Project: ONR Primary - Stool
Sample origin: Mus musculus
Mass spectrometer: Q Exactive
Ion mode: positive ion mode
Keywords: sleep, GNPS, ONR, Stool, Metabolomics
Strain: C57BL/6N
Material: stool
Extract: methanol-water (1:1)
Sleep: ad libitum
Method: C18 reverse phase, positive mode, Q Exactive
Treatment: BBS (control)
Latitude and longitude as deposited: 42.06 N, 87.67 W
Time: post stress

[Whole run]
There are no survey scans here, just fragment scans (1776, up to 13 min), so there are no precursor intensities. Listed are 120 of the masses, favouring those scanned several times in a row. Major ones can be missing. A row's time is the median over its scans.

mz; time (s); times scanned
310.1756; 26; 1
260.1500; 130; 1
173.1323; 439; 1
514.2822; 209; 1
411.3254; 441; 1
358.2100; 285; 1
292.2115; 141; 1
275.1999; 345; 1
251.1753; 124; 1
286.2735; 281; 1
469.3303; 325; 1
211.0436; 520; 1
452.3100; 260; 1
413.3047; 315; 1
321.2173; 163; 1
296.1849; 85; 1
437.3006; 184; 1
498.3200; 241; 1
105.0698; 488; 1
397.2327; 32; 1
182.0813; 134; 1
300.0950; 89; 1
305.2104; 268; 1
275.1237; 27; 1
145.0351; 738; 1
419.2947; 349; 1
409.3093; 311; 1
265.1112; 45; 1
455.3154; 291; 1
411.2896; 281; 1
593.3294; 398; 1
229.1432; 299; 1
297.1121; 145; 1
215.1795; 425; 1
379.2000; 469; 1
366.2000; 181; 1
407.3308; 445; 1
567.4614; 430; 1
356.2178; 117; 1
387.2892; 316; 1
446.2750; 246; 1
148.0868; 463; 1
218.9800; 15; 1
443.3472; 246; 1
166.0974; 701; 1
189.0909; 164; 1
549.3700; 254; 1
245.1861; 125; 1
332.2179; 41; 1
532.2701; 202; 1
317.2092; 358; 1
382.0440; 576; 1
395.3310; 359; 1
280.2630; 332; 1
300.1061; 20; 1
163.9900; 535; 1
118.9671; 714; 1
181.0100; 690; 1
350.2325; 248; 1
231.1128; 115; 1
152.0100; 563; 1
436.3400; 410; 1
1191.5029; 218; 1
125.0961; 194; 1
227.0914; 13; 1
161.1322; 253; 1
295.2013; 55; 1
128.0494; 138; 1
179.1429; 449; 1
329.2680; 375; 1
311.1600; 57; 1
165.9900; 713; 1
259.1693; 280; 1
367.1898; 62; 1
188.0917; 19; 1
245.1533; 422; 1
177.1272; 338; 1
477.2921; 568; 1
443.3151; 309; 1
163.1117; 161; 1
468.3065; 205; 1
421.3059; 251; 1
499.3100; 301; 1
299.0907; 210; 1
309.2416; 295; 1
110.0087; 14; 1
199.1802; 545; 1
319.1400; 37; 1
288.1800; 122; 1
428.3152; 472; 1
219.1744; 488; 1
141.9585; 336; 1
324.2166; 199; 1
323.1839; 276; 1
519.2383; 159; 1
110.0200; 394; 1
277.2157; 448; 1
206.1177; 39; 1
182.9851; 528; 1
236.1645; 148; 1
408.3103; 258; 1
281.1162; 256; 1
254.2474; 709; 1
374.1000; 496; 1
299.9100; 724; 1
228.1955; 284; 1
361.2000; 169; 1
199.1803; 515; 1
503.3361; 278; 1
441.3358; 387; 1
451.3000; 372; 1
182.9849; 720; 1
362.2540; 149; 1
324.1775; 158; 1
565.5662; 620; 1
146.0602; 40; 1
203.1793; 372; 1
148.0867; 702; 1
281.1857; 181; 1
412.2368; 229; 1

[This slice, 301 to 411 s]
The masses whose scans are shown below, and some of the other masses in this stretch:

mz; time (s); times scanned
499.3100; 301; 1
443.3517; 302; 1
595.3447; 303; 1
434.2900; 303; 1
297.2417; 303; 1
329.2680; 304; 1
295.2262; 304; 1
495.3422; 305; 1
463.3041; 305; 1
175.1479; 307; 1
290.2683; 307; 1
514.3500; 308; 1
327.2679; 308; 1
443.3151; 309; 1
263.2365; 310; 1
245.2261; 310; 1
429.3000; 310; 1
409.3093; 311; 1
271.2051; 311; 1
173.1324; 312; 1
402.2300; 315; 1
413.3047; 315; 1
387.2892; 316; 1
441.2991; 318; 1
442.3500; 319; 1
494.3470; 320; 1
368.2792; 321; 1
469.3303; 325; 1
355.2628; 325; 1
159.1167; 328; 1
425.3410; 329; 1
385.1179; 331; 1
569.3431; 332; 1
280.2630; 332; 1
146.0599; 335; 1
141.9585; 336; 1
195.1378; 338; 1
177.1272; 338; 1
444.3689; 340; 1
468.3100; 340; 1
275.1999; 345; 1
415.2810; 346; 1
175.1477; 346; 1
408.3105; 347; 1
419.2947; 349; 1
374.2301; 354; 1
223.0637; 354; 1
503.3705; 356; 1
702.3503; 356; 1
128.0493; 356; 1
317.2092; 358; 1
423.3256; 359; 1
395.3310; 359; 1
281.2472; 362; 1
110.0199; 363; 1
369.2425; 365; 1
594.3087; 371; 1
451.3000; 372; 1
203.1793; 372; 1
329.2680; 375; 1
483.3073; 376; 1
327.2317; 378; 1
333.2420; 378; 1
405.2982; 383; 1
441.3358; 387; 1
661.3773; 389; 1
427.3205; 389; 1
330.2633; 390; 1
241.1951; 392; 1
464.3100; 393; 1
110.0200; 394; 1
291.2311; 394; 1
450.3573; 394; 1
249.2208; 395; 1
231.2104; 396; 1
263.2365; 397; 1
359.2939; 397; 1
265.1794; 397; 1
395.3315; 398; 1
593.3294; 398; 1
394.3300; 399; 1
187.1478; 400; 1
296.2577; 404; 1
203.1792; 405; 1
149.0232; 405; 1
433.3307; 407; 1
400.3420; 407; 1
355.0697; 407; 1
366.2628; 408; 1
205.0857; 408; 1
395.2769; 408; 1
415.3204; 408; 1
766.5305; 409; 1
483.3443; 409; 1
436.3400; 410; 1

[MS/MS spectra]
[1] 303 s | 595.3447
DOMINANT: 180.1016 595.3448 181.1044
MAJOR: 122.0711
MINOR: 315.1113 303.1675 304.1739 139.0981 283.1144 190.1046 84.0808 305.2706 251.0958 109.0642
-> By mass alone: 122.0711 C6H8N3+, 84.0808 C5H10N+. Formula: undetermined. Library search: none.

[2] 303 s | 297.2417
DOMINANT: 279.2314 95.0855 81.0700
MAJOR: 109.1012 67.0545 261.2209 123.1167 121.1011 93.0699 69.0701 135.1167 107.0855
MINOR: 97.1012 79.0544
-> Ion formula C18H33O3+; adduct and structure open.
Peak assignments: 67.0545 C5H7+ | 69.0701 C5H9+ | 79.0544 C6H7+ | 81.0700 C6H9+ | 93.0699 C7H9+ | 95.0855 C7H11+ | 97.1012 C7H13+ | 107.0855 C8H11+ | 109.1012 C8H13+ | 121.1011 C9H13+ | 123.1167 C9H15+ | 135.1167 C10H15+ | 261.2209 C18H29O+ (loss of 2 H2O) | 279.2314 C18H31O2+ (loss of H2O)

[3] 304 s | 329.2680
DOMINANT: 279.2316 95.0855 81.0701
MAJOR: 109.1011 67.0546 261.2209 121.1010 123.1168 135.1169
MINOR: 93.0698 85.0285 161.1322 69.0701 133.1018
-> Likely formula C19H36O4 ([M+H]+, ion C19H37O4+).
Peak assignments: 67.0546 C5H7+ | 69.0701 C5H9+ | 81.0701 C6H9+ | 85.0285 C4H5O2+ | 93.0698 C7H9+ | 95.0855 C7H11+ | 109.1011 C8H13+ | 121.1010 C9H13+ | 123.1168 C9H15+ | 133.1018 C10H13+ | 135.1169 C10H15+ | 161.1322 C12H17+ | 261.2209 C18H29O+ | 279.2316 C18H31O2+

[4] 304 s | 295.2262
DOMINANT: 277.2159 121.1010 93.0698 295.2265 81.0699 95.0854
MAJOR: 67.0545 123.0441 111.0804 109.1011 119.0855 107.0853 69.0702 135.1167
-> Ion formula C18H31O3+; adduct and structure open.
Peak assignments: 67.0545 C5H7+ | 69.0702 C5H9+ | 81.0699 C6H9+ | 93.0698 C7H9+ | 95.0854 C7H11+ | 107.0853 C8H11+ | 109.1011 C8H13+ | 111.0804 C7H11O+ | 119.0855 C9H11+ | 121.1010 C9H13+ | 123.0441 C7H7O2+ | 135.1167 C10H15+ | 277.2159 C18H29O2+ (loss of H2O) | 295.2265 C18H31O3+ (precursor)

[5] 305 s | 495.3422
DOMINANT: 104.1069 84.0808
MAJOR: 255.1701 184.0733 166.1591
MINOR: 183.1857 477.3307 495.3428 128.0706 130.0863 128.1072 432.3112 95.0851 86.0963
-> C27H47N2O6+ fits the precursor's mass; [M+H]+ of C27H46N2O6. Structure not assigned.
Peak assignments: 84.0808 C5H10N+ | 86.0963 C5H12N+ | 95.0851 C7H11+ | 104.1069 C5H14NO+ | 128.0706 C6H10NO2+ | 128.1072 C7H14NO+ | 130.0863 C6H12NO2+ | 166.1591 C11H20N+ | 183.1857 C11H23N2+ | 255.1701 C13H23N2O3+ | 432.3112 C26H42NO4+ (loss of CH5NO2) | 477.3307 C27H45N2O5+ (loss of H2O) | 495.3428 C27H47N2O6+ (precursor)

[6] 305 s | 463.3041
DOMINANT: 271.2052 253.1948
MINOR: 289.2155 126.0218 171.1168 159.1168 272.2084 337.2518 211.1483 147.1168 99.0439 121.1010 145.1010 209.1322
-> Likely formula C27H42O6 ([M+H]+, ion C27H43O6+).
Peak assignments: 99.0439 C5H7O2+ | 121.1010 C9H13+ | 145.1010 C11H13+ | 147.1168 C11H15+ | 159.1168 C12H15+ | 171.1168 C13H15+ | 209.1322 C16H17+ | 211.1483 C16H19+ | 253.1948 C19H25+ | 271.2052 C19H27O+ | 289.2155 C19H29O2+ | 337.2518 C24H33O+

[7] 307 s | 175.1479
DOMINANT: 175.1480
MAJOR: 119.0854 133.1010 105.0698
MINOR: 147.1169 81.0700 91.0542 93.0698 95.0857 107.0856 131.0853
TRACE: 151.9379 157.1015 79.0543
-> Ion formula C13H19+; adduct and structure open.
Peak assignments: 79.0543 C6H7+ (loss of C7H12) | 81.0700 C6H9+ (loss of C7H10) | 91.0542 C7H7+ (loss of C6H12) | 93.0698 C7H9+ (loss of C6H10) | 95.0857 C7H11+ (loss of C6H8) | 105.0698 C8H9+ (loss of C5H10) | 107.0856 C8H11+ (loss of C5H8) | 119.0854 C9H11+ (loss of C4H8) | 131.0853 C10H11+ (loss of C3H8) | 133.1010 C10H13+ (loss of C3H6) | 147.1169 C11H15+ (loss of C2H4) | 175.1480 C13H19+ (precursor)
Structure candidates for C13H20O [M+H-H2O]+, most likely first: 0.12 2,5,5-trimethyl-1,3,6,7-tetrahydronaphthalen-2-ol, CC1(O)CC=C2C(=CCCC2(C)C)C1 | 0.03 CC1=CC2=CC(O)CC(C)(C)C2CC1 (in silico) | 0.85 other

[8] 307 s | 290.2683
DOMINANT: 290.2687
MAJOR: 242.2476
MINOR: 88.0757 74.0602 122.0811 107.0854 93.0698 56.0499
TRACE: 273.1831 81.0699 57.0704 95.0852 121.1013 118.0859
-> Ion formula probably C16H36NO3+.
Peak assignments: 56.0499 C3H6N+ | 57.0704 C4H9+ | 74.0602 C3H8NO+ | 81.0699 C6H9+ | 88.0757 C4H10NO+ | 93.0698 C7H9+ | 95.0852 C7H11+ | 107.0854 C8H11+ | 118.0859 C5H12NO2+ | 121.1013 C9H13+ | 122.0811 C4H12NO3+ | 242.2476 C15H32NO+ (loss of CH4O2) | 290.2687 C16H36NO3+ (precursor)

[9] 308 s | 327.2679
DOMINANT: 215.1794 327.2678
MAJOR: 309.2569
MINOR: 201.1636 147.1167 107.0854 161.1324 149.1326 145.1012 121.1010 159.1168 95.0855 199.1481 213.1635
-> Ion formula C23H35O+; adduct and structure open.
Peak assignments: 95.0855 C7H11+ | 107.0854 C8H11+ | 121.1010 C9H13+ | 145.1012 C11H13+ | 147.1167 C11H15+ | 149.1326 C11H17+ | 159.1168 C12H15+ | 161.1324 C12H17+ | 199.1481 C15H19+ | 201.1636 C15H21+ | 213.1635 C16H21+ | 215.1794 C16H23+ | 309.2569 C23H33+ (loss of H2O) | 327.2678 C23H35O+ (precursor)
Structure candidates for C23H34O [M+H]+, most likely first: 0.07 C=C1C=CCC23CCC4C(CCC5CC(O)CCC54C)C2CCC13 | 0.06 C#CC(C)C1CCC2C3CC=C4CC(O)CCC4(C)C3CCC12C | 0.03 CC1CC(O)CC2CCC3=C4CCC5CCCCC5C4=CCC3C12 | 0.84 other

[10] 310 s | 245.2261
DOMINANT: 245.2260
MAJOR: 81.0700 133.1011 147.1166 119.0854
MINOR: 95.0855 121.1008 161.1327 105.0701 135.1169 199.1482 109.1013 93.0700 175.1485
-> Ion formula C18H29+; adduct and structure open.
Peak assignments: 81.0700 C6H9+ | 93.0700 C7H9+ | 95.0855 C7H11+ | 105.0701 C8H9+ | 109.1013 C8H13+ | 119.0854 C9H11+ | 121.1008 C9H13+ | 133.1011 C10H13+ | 135.1169 C10H15+ | 147.1166 C11H15+ (loss of C7H14) | 161.1327 C12H17+ (loss of C6H12) | 175.1485 C13H19+ (loss of C5H10) | 245.2260 C18H29+ (precursor)

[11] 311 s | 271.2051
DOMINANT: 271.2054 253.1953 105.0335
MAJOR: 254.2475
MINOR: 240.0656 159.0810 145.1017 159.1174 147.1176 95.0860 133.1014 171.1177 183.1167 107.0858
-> Ion formula C19H27O+; adduct and structure open.
Peak assignments: 95.0860 C7H11+ | 105.0335 C7H5O+ | 107.0858 C8H11+ | 133.1014 C10H13+ | 145.1017 C11H13+ | 147.1176 C11H15+ | 159.0810 C11H11O+ | 159.1174 C12H15+ | 171.1177 C13H15+ | 183.1167 C14H15+ (loss of C5H12O) | 253.1953 C19H25+ (loss of H2O) | 271.2054 C19H27O+ (precursor)
Structure candidates for C19H26O [M+H]+, most likely first: 0.08 CC12C=CC=C1C1CC=C3CC(O)CCC3(C)C1CC2 | 0.06 CC12CCC(O)CC1=CCC1C2CCC23CC2=CCC13 | 0.86 other

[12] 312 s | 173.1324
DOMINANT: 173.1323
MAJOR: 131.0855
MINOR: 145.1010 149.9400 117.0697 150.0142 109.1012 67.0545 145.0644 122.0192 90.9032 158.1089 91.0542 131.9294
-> Ion formula C13H17+; adduct and structure open.
Peak assignments: 67.0545 C5H7+ | 91.0542 C7H7+ (loss of C6H10) | 109.1012 C8H13+ (loss of C5H4) | 117.0697 C9H9+ (loss of C4H8) | 131.0855 C10H11+ (loss of C3H6) | 145.1010 C11H13+ (loss of C2H4) | 158.1089 C12H14+• | 173.1323 C13H17+ (precursor)

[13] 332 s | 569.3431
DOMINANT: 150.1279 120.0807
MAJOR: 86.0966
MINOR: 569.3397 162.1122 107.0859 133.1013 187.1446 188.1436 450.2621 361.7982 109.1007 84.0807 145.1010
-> By mass alone: 162.1122 C7H16NO3+, 150.1279 C10H16N+, 145.1010 C11H13+, 133.1013 C10H13+, 120.0807 C8H10N+, 109.1007 C8H13+, 107.0859 C8H11+, 86.0966 C5H12N+, 84.0807 C5H10N+. Ranked ion formulas (unconfirmed): C29H49N2O9+, score 0.45. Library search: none.

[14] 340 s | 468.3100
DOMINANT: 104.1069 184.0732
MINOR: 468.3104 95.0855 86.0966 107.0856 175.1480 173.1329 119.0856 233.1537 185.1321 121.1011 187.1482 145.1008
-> Ion formula probably C22H47NO7P+. This scan alone may not settle the call.
Peak assignments: 86.0966 C5H12N+ | 95.0855 C7H11+ | 104.1069 C5H14NO+ | 107.0856 C8H11+ | 119.0856 C9H11+ | 121.1011 C9H13+ | 145.1008 C11H13+ | 173.1329 C13H17+ | 175.1480 C13H19+ | 184.0732 C5H15NO4P+ | 185.1321 C14H17+ | 187.1482 C14H19+ | 233.1537 C15H21O2+ | 468.3104 C22H47NO7P+ (precursor)

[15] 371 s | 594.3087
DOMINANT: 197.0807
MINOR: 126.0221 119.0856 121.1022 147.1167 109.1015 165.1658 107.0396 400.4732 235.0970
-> Ion formula probably C31H48NO8S+.
Peak assignments: 109.1015 C8H13+ | 119.0856 C9H11+ | 126.0221 C2H8NO3S+ | 147.1167 C11H15+ | 197.0807 C10H13O4+ | 235.0970 C13H15O4+

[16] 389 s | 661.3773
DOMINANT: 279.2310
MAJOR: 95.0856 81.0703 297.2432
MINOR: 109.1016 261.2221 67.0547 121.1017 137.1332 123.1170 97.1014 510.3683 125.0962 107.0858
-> By mass alone: 125.0962 C8H13O+, 123.1170 C9H15+, 121.1017 C9H13+, 109.1016 C8H13+, 107.0858 C8H11+, 97.1014 C7H13+, 95.0856 C7H11+, 81.0703 C6H9+, 67.0547 C5H7+. Ranked ion formulas (unconfirmed): C33H57O13+, score 0.20. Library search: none.

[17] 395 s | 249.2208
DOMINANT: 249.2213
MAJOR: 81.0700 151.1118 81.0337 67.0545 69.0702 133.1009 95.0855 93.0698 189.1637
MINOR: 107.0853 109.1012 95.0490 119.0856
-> Ion formula C17H29O+; adduct and structure open.
Peak assignments: 67.0545 C5H7+ | 69.0702 C5H9+ | 81.0337 C5H5O+ | 81.0700 C6H9+ | 93.0698 C7H9+ | 95.0490 C6H7O+ | 95.0855 C7H11+ | 107.0853 C8H11+ | 109.1012 C8H13+ | 119.0856 C9H11+ | 133.1009 C10H13+ | 151.1118 C10H15O+ (loss of C7H14) | 189.1637 C14H21+ (loss of C3H8O) | 249.2213 C17H29O+ (precursor)

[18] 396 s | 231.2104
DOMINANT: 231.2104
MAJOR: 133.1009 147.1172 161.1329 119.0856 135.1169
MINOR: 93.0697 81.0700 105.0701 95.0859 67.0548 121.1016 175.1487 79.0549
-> Ion formula C17H27+; adduct and structure open.
Peak assignments: 67.0548 C5H7+ | 79.0549 C6H7+ | 81.0700 C6H9+ | 93.0697 C7H9+ | 95.0859 C7H11+ | 105.0701 C8H9+ | 119.0856 C9H11+ | 121.1016 C9H13+ | 133.1009 C10H13+ (loss of C7H14) | 135.1169 C10H15+ (loss of C7H12) | 147.1172 C11H15+ (loss of C6H12) | 161.1329 C12H17+ (loss of C5H10) | 175.1487 C13H19+ (loss of C4H8) | 231.2104 C17H27+ (precursor)

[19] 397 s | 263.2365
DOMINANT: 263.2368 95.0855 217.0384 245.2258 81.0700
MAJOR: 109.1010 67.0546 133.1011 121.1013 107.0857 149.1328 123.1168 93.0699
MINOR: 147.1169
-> Ion formula C18H31O+; adduct and structure open.
Peak assignments: 67.0546 C5H7+ | 81.0700 C6H9+ | 93.0699 C7H9+ | 95.0855 C7H11+ | 107.0857 C8H11+ | 109.1010 C8H13+ | 121.1013 C9H13+ | 123.1168 C9H15+ | 133.1011 C10H13+ | 147.1169 C11H15+ | 149.1328 C11H17+ | 245.2258 C18H29+ (loss of H2O) | 263.2368 C18H31O+ (precursor)
Structure candidates for C18H30O [M+H]+, most likely first: 0.07 octadec-9-en-12-ynal, CCCCCC#CCC=CCCCCCCCC=O | 0.93 other

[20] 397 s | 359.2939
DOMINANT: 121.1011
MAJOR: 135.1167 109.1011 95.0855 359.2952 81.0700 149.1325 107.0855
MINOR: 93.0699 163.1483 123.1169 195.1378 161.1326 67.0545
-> [M+H-H2O]+, C24H40O3, CC(CCC(=O)O)C1CCC2C3CCC4CC(O)CCC4(C)C3CCC12C, Lithocholic acid [level 2].
Peak assignments: 67.0545 C5H7+ | 81.0700 C6H9+ | 93.0699 C7H9+ | 95.0855 C7H11+ | 107.0855 C8H11+ | 109.1011 C8H13+ | 121.1011 C9H13+ | 123.1169 C9H15+ | 135.1167 C10H15+ | 149.1325 C11H17+ | 161.1326 C12H17+ | 163.1483 C12H19+ | 195.1378 C12H19O2+ | 359.2952 C24H39O2+ (precursor)

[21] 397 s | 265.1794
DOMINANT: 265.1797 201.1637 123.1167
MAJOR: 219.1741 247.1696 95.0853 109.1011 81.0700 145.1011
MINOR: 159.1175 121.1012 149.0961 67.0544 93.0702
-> Likely formula C16H24O3 ([M+H]+, ion C16H25O3+).
Peak assignments: 67.0544 C5H7+ | 81.0700 C6H9+ | 93.0702 C7H9+ | 95.0853 C7H11+ | 109.1011 C8H13+ | 121.1012 C9H13+ | 123.1167 C9H15+ | 145.1011 C11H13+ | 149.0961 C10H13O+ | 159.1175 C12H15+ | 201.1637 C15H21+ (loss of CH2O2 + H2O) | 219.1741 C15H23O+ (loss of CH2O2) | 247.1696 C16H23O2+ (loss of H2O) | 265.1797 C16H25O3+ (precursor)

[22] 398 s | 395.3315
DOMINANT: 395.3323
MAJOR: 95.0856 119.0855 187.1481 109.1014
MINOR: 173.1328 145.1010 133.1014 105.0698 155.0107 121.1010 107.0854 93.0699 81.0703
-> Ion formula C28H43O+; adduct and structure open.
Peak assignments: 81.0703 C6H9+ | 93.0699 C7H9+ | 95.0856 C7H11+ | 105.0698 C8H9+ | 107.0854 C8H11+ | 109.1014 C8H13+ | 119.0855 C9H11+ | 121.1010 C9H13+ | 133.1014 C10H13+ | 145.1010 C11H13+ | 173.1328 C13H17+ | 187.1481 C14H19+ | 395.3323 C28H43O+ (precursor)

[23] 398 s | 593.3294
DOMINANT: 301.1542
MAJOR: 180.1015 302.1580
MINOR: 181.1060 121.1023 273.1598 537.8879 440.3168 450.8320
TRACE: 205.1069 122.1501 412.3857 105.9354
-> Likely formula C33H44N4O6 ([M+H]+, ion C33H45N4O6+).
Peak assignments: 180.1015 C10H14NO2+ | 205.1069 C9H17O5+ | 273.1598 C16H21N2O2+ | 301.1542 C17H21N2O3+ | 440.3168 C28H42NO3+
Structure candidates for C33H44N4O6 [M+H]+, most likely first: 0.45 Urobilinogen, CCC1=C(C)C(Cc2[nH]c(Cc3[nH]c(CC4NC(=O)C(C)=C4CC)c(C)c3CCC(=O)O)c(CCC(=O)O)c2C)NC1=O | 0.55 other

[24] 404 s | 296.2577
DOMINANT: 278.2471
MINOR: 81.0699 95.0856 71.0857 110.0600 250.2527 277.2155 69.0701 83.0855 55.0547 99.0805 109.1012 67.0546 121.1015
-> Ion formula C18H34NO2+; adduct and structure open.
Peak assignments: 55.0547 C4H7+ | 67.0546 C5H7+ | 69.0701 C5H9+ | 71.0857 C5H11+ | 81.0699 C6H9+ | 83.0855 C6H11+ | 95.0856 C7H11+ | 99.0805 C6H11O+ | 109.1012 C8H13+ | 110.0600 C6H8NO+ | 121.1015 C9H13+ | 250.2527 C17H32N+ (loss of CH2O2) | 278.2471 C18H32NO+ (loss of H2O)

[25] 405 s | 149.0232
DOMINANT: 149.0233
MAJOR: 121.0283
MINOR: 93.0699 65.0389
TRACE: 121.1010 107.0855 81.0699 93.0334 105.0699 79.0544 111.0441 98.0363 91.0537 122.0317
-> Ion formula C8H5O3+; adduct and structure open. May be an in-source fragment.
Peak assignments: 65.0389 C5H5+ (loss of C3O3) | 93.0334 C6H5O+ (loss of C2O2) | 121.0283 C7H5O2+ (loss of CO) | 149.0233 C8H5O3+ (precursor)

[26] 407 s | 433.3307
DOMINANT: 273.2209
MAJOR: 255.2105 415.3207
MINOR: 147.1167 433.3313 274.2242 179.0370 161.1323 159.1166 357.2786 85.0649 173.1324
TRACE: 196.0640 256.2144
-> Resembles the [M+H]+ spectrum of Tigogenin (CC1CCC2(OC1)OC1CC3C4CCC5CC(O)CCC5(C)C4CCC3(C)C1C2C, m/z 417.3363); the precursor differs by +O. Likely C27H44O4, observed as [M+H]+. Treat the relationship as a lead only.
Peak assignments: 85.0649 C5H9O+ | 147.1167 C11H15+ | 159.1166 C12H15+ | 161.1323 C12H17+ | 173.1324 C13H17+ | 255.2105 C19H27+ | 273.2209 C19H29O+ | 433.3313 C27H45O4+ (precursor)

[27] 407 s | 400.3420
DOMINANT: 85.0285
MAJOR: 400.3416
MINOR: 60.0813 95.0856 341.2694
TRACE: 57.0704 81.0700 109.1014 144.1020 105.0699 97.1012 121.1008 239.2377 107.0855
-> Ion formula C23H46NO4+; adduct and structure open.
Peak assignments: 57.0704 C4H9+ | 60.0813 C3H10N+ | 85.0285 C4H5O2+ | 95.0856 C7H11+ | 341.2694 C20H37O4+ (loss of C3H9N) | 400.3416 C23H46NO4+ (precursor)

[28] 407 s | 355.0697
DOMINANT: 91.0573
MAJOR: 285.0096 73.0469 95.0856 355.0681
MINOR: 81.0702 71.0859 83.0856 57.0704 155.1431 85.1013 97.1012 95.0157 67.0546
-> Likely metal adduct ion.

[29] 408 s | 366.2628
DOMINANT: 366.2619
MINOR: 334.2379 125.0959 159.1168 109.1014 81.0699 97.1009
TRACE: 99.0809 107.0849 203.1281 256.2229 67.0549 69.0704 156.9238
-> Ion formula probably C21H36NO4+. This scan alone may not settle the call.
Peak assignments: 67.0549 C5H7+ | 69.0704 C5H9+ | 81.0699 C6H9+ | 97.1009 C7H13+ | 99.0809 C6H11O+ | 107.0849 C8H11+ | 109.1014 C8H13+ | 125.0959 C8H13O+ | 159.1168 C12H15+ | 203.1281 C10H19O4+ | 334.2379 C20H32NO3+ (loss of CH4O) | 366.2619 C21H36NO4+ (precursor)

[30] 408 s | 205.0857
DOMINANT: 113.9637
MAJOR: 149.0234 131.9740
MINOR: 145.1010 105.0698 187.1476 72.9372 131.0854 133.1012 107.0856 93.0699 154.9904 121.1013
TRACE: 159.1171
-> Ion formula C12H13O3+; adduct and structure open. Much of the strong signal is not assigned to this ion.

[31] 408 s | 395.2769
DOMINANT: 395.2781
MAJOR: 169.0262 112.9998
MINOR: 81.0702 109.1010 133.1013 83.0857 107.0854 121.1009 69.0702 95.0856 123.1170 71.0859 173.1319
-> Ion formula probably C21H40NaO5+. This ion alone may not settle the call.
Peak assignments: 69.0702 C5H9+ | 71.0859 C5H11+ | 81.0702 C6H9+ | 83.0857 C6H11+ | 95.0856 C7H11+ | 107.0854 C8H11+ | 109.1010 C8H13+ | 121.1009 C9H13+ | 123.1170 C9H15+ | 133.1013 C10H13+ | 173.1319 C13H17+ | 395.2781 C21H40NaO5+ (precursor)

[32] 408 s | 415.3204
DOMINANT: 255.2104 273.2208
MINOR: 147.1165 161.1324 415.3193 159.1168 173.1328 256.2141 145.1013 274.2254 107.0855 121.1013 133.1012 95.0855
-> Elutes with scan 26, and the two masses fit one molecule, C27H44O4, as [M+H]+ there and [M+H-H2O]+ here. So this ion is probably C27H43O3+.
Peak assignments: 95.0855 C7H11+ | 107.0855 C8H11+ | 121.1013 C9H13+ | 133.1012 C10H13+ | 145.1013 C11H13+ | 147.1165 C11H15+ | 159.1168 C12H15+ | 161.1324 C12H17+ | 173.1328 C13H17+ | 255.2104 C19H27+ | 273.2208 C19H29O+ | 415.3193 C27H43O3+ (precursor)

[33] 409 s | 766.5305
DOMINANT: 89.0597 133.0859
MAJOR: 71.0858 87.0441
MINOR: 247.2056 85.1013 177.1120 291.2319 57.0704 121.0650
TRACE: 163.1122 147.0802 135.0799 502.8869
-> [M+NH4]+ of C39H72O13; a weak lead is CCCCCCCCCc1ccc(OCCOCCOCCOCCOCCOCCOCCOCCOCCOCCOCCOCCO)cc1 or something close to it.
Peak assignments: 57.0704 C4H9+ | 71.0858 C5H11+ | 85.1013 C6H13+ | 87.0441 C4H7O2+ | 89.0597 C4H9O2+ | 121.0650 C8H9O+ | 133.0859 C6H13O3+ | 135.0799 C9H11O+ | 147.0802 C10H11O+ | 163.1122 C11H15O+ | 177.1120 C8H17O4+ | 247.2056 C17H27O+ | 291.2319 C19H31O2+
Structure candidates for C39H72O13 [M+NH4]+, most likely first: 0.34 CCCCCCCCCc1ccc(OCCOCCOCCOCCOCCOCCOCCOCCOCCOCCOCCOCCO)cc1 | 0.10 CCCCCCC(C)(C)c1ccc(OCCOCCOCCOCCOCCOCCOCCOCCOCCOCCOCCOCCO)cc1 | 0.06 CCC(C)CCC(CC)c1ccc(OCCOCCOCCOCCOCCOCCOCCOCCOCCOCCOCCOCCO)cc1 | 0.03 CCCCC(CCCC)c1ccc(OCCOCCOCCOCCOCCOCCOCCOCCOCCOCCOCCOCCO)cc1 | 0.47 other

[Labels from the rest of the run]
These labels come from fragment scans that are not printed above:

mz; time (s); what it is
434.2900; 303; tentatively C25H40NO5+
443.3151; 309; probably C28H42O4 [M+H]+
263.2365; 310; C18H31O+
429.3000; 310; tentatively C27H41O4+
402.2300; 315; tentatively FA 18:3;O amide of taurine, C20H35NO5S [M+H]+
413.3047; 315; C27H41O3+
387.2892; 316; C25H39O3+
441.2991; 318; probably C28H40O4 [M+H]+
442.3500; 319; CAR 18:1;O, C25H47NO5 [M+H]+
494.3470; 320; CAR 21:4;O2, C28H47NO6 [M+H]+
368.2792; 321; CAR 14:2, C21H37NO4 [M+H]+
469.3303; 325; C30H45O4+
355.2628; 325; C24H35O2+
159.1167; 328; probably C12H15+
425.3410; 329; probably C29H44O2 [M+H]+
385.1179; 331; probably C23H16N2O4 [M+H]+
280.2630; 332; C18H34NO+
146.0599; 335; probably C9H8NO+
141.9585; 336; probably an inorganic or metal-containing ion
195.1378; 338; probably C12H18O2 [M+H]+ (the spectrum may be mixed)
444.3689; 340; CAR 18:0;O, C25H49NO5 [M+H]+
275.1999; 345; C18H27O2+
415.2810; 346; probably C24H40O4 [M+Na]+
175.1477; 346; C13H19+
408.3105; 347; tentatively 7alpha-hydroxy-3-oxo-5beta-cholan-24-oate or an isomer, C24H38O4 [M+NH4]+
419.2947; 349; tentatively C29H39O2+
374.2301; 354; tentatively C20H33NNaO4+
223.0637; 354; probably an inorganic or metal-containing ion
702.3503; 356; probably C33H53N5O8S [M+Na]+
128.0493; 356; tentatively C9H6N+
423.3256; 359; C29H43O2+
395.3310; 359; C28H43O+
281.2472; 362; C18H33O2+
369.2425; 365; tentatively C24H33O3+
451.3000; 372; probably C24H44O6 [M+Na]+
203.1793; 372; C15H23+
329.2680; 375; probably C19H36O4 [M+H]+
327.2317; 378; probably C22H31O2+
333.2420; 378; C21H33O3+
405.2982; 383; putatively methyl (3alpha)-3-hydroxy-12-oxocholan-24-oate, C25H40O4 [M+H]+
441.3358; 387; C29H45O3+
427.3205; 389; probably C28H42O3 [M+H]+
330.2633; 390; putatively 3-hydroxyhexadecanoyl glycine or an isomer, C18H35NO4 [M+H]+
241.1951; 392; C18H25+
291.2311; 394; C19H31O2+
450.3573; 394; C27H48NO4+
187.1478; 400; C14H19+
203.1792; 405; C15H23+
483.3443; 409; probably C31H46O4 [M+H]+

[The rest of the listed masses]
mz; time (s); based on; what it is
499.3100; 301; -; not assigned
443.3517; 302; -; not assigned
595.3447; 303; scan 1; not assigned
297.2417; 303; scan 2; C18H33O3+
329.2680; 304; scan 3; probably C19H36O4 [M+H]+
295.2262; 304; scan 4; C18H31O3+
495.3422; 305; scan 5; probably C27H46N2O6 [M+H]+
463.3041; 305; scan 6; probably C27H42O6 [M+H]+
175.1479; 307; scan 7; C13H19+
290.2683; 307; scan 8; tentatively C16H36NO3+
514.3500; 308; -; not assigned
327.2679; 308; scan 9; C23H35O+
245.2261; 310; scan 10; C18H29+
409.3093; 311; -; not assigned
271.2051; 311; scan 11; C19H27O+
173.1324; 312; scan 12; C13H17+
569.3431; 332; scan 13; not assigned
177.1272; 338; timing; probably [M+H-H2O]+ of the molecule that gives 195.1378 (C12H18O2)
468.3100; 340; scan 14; tentatively C22H47NO7P+
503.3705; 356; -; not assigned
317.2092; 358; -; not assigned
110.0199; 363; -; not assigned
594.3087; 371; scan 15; tentatively C31H48NO8S+
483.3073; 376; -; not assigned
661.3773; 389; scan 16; not assigned
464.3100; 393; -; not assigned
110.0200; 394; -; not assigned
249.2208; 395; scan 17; C17H29O+
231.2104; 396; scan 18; C17H27+
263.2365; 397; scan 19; C18H31O+
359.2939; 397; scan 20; putatively Lithocholic acid, C24H40O3 [M+H-H2O]+
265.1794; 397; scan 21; probably C16H24O3 [M+H]+
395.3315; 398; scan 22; C28H43O+
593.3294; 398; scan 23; probably C33H44N4O6 [M+H]+
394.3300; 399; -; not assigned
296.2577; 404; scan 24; C18H34NO2+
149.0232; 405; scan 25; C8H5O3+
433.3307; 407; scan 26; probably C27H44O4 [M+H]+
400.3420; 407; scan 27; C23H46NO4+
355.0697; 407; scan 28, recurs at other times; probably a metal adduct ion (perhaps background, or a peak's tail)
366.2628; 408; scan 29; tentatively C21H36NO4+
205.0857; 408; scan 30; probably C12H13O3+ (the spectrum may be mixed)
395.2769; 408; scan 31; tentatively C21H40NaO5+
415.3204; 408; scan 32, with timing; probably [M+H-H2O]+ of the molecule that gives 433.3307 (C27H44O4)
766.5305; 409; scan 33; tentatively CCCCCCCCCc1ccc(OCCOCCOCCOCCOCCOCCOCCOCCOCCOCCOCCOCCO)cc1 or an isomer, C39H72O13 [M+NH4]+, usually a lab contaminant
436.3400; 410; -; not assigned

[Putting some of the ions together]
- At 338 s, 2 masses probably come from one molecule, C12H18O2: 195.1378 [M+H]+ and 177.1272 [M+H-H2O]+.
- At 407 s, 2 masses probably come from one molecule, C27H44O4: 433.3307 [M+H]+ and 415.3204 [M+H-H2O]+.